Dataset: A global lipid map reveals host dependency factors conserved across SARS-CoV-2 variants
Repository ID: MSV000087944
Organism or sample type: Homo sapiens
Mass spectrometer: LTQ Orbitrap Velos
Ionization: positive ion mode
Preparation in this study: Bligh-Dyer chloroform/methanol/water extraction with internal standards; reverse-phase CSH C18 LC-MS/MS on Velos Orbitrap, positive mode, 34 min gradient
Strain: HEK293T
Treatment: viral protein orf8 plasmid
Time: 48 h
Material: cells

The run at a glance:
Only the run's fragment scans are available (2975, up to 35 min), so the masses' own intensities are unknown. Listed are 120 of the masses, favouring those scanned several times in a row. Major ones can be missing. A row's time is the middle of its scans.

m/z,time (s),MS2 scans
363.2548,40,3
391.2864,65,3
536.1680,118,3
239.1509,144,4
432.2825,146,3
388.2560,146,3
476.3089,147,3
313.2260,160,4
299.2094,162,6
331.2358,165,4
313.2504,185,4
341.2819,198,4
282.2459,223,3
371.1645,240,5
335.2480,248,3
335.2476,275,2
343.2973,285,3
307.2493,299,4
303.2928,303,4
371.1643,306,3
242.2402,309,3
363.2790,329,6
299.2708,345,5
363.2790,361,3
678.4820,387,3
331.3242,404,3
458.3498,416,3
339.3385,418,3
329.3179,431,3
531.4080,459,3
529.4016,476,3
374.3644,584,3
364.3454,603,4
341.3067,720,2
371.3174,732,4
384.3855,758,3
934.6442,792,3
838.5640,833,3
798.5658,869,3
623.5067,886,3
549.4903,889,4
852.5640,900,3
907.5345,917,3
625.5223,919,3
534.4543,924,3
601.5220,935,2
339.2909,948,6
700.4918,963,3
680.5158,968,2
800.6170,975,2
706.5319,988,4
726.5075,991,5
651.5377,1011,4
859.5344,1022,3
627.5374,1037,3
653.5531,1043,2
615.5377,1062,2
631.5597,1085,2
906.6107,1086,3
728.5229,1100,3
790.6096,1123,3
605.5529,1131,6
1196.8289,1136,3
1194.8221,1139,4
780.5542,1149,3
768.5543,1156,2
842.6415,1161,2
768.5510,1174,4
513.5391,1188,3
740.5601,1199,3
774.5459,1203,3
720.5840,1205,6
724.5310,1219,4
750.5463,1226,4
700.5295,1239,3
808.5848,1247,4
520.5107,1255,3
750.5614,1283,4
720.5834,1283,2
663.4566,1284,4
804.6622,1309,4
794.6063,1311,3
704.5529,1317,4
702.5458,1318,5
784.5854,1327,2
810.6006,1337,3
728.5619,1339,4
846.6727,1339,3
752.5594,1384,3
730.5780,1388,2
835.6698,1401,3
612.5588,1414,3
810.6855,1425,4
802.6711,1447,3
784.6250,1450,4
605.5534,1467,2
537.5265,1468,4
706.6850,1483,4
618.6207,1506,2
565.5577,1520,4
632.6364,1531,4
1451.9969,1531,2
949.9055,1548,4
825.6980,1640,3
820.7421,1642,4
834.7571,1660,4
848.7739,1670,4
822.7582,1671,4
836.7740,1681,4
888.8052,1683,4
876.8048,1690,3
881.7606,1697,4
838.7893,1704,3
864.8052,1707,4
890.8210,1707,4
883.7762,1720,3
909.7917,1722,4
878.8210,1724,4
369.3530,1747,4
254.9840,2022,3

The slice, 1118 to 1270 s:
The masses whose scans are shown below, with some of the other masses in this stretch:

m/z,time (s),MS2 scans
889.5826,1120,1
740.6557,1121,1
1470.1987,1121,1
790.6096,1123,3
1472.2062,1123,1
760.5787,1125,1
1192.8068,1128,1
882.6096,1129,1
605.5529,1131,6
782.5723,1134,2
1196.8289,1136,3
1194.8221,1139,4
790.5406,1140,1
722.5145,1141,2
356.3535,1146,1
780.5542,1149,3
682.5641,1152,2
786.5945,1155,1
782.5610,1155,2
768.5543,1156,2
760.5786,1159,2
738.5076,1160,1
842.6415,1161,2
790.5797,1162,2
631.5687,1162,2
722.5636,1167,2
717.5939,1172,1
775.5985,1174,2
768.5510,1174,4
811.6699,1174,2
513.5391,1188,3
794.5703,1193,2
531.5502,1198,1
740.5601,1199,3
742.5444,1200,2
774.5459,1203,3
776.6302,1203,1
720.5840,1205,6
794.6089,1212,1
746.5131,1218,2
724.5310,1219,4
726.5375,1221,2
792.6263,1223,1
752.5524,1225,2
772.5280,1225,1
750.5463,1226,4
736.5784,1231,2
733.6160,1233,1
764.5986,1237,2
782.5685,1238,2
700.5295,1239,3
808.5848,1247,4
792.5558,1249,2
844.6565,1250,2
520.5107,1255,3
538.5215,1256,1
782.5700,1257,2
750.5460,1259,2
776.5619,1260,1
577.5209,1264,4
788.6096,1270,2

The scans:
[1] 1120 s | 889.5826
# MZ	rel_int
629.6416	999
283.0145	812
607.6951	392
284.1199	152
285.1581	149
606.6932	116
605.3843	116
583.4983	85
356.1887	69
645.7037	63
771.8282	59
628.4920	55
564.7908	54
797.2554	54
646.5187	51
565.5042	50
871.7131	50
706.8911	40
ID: Tentative composition C47H86O13P+. A better scan would help confirm this. Much of the strong signal is not assigned to this ion.

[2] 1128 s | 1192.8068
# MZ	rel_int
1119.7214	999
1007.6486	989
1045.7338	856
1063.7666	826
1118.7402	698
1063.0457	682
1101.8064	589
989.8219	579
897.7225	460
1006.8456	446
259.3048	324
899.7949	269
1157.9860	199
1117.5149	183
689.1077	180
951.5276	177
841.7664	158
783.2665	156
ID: Tentative composition C58H106N13O13+. Confidence 0.58.
Fragment ions: 841.7664 = C51H97N6O3+; 951.5276 = C42H71N12O13+; 989.8219 = C52H103N13O5+•; 1101.8064 = C56H103N13O9+•; 1119.7214 = C54H95N12O13+ (loss of C4H11N)

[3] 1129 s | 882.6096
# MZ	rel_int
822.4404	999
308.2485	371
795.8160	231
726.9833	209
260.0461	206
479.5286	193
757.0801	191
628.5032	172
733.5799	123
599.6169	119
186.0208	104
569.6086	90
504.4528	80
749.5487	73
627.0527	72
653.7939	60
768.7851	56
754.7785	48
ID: Tentative composition C45H89NO13P+. This ion alone may not settle the call. Much of the strong signal is not assigned to this ion.

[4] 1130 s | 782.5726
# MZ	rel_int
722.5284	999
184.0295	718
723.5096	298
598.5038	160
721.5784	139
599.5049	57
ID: Likely the lipid PC 36:4 (C44H80NO8P, [M+H]+). Confidence 0.77.
Fragment ions: 184.0295 = C8H9O3P+•; 721.5784 = C43H80NO5P+•; 722.5284 = C42H75O7P+•

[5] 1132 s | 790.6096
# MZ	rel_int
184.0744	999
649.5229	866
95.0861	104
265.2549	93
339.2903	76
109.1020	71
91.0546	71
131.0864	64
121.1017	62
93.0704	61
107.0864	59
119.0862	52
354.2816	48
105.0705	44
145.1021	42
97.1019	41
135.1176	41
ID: Fragments with one fitting formula: 131.0864 C10H11+, 121.1017 C9H13+, 119.0862 C9H11+, 109.1020 C8H13+, 107.0864 C8H11+, 95.0861 C7H11+, 93.0704 C7H9+, 91.0546 C7H7+. No confident formula. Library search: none.

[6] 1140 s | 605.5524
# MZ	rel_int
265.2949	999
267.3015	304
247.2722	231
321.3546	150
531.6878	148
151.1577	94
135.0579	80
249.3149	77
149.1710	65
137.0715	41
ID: Tentative composition C39H73O4+. A better scan would help confirm this. Much of the strong signal is not assigned to this ion.

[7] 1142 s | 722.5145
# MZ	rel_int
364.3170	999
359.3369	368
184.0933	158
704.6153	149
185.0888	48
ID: Ion formula C41H73NO7P+; adduct and structure open. A better scan would help confirm this. Much of the strong signal is not assigned to this ion.

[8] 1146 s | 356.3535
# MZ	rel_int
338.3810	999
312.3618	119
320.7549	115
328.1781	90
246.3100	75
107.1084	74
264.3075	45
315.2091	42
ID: Tentative composition C22H46NO2+. Much of the strong signal is not assigned to this ion.

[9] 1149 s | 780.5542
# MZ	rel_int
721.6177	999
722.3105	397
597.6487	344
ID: Ion formula C42H80NNaO8P+; adduct and structure open. A better scan would help confirm this. Much of the strong signal is not assigned to this ion.

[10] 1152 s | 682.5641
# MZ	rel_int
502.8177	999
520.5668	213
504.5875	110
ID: Likely inorganic or metal-containing ion. Confidence 0.80.

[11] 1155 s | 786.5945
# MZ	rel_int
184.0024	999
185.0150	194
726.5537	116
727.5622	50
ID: A weak lead: PC 36:3, C44H82NO8P, [M+H]+. What was isolated is the M+2 isotope of that ion. Confidence 0.63.

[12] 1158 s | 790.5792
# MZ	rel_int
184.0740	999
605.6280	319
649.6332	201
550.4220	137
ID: Lipid: PC O-38:7 (C46H80NO7P, [M+H]+). Only the total of carbons and double bonds is known.
Fragment ions: 184.0740 = C5H15NO4P+

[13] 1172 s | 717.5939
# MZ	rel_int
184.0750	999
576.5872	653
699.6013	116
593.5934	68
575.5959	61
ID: Level 3: SM 35:1;O2 | C40H81N2O6P | [M+H]+. Only the total of carbons and double bonds is known.
Fragment ions: 184.0750 = C5H15NO4P+

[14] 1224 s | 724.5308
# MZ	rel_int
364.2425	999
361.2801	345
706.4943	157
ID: Tentative composition C41H75NO7P+. Confidence 0.83. Class: Glycerophospholipids.
Fragment ions: 706.4943 = C41H71O7P+•

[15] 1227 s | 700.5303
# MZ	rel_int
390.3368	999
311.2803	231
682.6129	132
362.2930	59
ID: Ion formula C39H75NO7P+; adduct and structure open. A better scan would help confirm this.

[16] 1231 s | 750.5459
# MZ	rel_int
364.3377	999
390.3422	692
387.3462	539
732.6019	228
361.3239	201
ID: Tentative composition C43H77NO7P+. A better scan would help confirm this.

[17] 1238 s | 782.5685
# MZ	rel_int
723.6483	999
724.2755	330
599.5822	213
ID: Ion formula C42H82NNaO8P+; adduct and structure open. A better scan would help confirm this. Much of the strong signal is not assigned to this ion.

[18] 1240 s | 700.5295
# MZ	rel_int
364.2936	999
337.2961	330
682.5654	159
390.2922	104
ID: Ion formula C39H75NO7P+; adduct and structure open. A better scan would help confirm this.

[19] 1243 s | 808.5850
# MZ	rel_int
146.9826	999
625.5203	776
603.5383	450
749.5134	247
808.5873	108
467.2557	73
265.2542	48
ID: Ion formula C44H84NNaO8P+; adduct and structure open. Confidence 0.95. Class: Glycerophospholipids.
Fragment ions: 146.9826 = C2H5NaO4P+; 265.2542 = C18H33O+; 467.2557 = C23H41NaO6P+; 603.5383 = C39H71O4+; 749.5134 = C41H75NaO8P+ (loss of C3H9N); 808.5873 = C44H84NNaO8P+ precursor

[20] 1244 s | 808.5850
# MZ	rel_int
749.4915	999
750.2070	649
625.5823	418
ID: Tentative composition C44H84NNaO8P+. A better scan would help confirm this.

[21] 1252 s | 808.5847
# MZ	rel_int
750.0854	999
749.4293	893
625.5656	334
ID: Ion formula C44H84NNaO8P+; adduct and structure open. A better scan would help confirm this. Much of the strong signal is not assigned to this ion.

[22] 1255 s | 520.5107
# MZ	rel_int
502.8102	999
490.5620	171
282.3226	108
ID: Ion formula C34H66NO2+; adduct and structure open. A better scan would help confirm this. Much of the strong signal is not assigned to this ion.

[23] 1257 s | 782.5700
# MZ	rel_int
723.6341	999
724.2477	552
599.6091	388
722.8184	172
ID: Ion formula C42H82NNaO8P+; adduct and structure open. A better scan would help confirm this. Much of the strong signal is not assigned to this ion.

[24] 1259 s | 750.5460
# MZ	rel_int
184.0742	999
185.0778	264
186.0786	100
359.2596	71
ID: Tentative composition C43H77NO7P+. Confidence 0.82. Class: Glycerophospholipids.
Fragment ions: 184.0742 = C5H15NO4P+; 359.2596 = C23H35O3+

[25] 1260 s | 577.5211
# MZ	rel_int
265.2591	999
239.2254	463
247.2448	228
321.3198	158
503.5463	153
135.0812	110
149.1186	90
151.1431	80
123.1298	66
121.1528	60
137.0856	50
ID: Tentative composition C37H69O4+. Much of the strong signal is not assigned to this ion.

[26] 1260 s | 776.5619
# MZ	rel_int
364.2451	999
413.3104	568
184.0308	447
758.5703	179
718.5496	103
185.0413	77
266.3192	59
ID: Tentative composition C45H79NO7P+. A better scan would help confirm this.

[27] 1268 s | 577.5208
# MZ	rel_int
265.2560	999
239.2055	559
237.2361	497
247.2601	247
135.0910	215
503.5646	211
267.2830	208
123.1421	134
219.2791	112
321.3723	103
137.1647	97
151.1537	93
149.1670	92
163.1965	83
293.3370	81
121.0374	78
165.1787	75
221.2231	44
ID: Tentative composition C37H69O4+. A better scan would help confirm this. Much of the strong signal is not assigned to this ion.

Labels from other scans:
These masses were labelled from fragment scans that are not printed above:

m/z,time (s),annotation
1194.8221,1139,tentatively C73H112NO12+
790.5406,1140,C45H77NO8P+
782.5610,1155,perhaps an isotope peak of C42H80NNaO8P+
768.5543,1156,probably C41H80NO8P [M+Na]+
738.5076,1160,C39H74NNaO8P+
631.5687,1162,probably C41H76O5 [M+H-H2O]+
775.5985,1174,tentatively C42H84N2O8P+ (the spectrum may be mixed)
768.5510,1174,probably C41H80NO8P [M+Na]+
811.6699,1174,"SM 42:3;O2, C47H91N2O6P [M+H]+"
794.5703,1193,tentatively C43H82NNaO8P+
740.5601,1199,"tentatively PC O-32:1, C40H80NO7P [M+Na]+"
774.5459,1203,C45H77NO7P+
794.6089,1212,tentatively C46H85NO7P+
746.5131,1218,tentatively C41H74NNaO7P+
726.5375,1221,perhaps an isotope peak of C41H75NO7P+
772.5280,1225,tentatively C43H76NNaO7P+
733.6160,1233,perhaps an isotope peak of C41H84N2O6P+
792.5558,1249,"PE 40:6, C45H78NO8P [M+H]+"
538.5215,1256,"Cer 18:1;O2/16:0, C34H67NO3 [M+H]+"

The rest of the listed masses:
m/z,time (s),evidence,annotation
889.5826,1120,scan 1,tentatively C47H86O13P+ (the spectrum may be mixed)
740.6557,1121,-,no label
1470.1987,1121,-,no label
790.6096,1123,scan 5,no label
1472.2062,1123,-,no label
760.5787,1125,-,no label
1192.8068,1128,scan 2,tentatively C58H106N13O13+
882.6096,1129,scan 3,tentatively C45H89NO13P+ (the spectrum may be mixed)
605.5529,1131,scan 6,tentatively C39H73O4+ (the spectrum may be mixed)
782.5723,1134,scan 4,"likely PC 36:4, C44H80NO8P [M+H]+"
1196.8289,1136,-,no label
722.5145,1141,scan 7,probably C41H73NO7P+ (the spectrum may be mixed)
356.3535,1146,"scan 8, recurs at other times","tentatively C22H46NO2+ (the spectrum may be mixed) (perhaps background, or a peak's tail)"
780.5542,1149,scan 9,probably C42H80NNaO8P+ (the spectrum may be mixed)
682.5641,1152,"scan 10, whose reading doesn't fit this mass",no label
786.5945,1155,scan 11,perhaps an isotope peak of C44H83NO8P+
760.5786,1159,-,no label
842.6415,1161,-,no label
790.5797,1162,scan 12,"PC O-38:7, C46H80NO7P [M+H]+"
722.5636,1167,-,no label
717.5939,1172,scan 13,"SM 35:1;O2, C40H81N2O6P [M+H]+"
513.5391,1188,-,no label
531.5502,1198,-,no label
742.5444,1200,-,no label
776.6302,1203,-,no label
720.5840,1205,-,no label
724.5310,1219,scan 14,tentatively C41H75NO7P+
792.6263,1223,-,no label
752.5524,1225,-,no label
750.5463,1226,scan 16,tentatively C43H77NO7P+
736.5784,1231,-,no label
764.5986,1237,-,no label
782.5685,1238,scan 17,probably C42H82NNaO8P+ (the spectrum may be mixed)
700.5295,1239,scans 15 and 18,probably C39H75NO7P+
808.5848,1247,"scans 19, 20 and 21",C44H84NNaO8P+
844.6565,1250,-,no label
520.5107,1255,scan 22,probably C34H66NO2+ (the spectrum may be mixed)
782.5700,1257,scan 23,probably C42H82NNaO8P+ (the spectrum may be mixed)
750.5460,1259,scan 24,tentatively C43H77NO7P+
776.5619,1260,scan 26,tentatively C45H79NO7P+
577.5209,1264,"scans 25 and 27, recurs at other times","tentatively C37H69O4+ (the spectrum may be mixed) (perhaps background, or a peak's tail)"
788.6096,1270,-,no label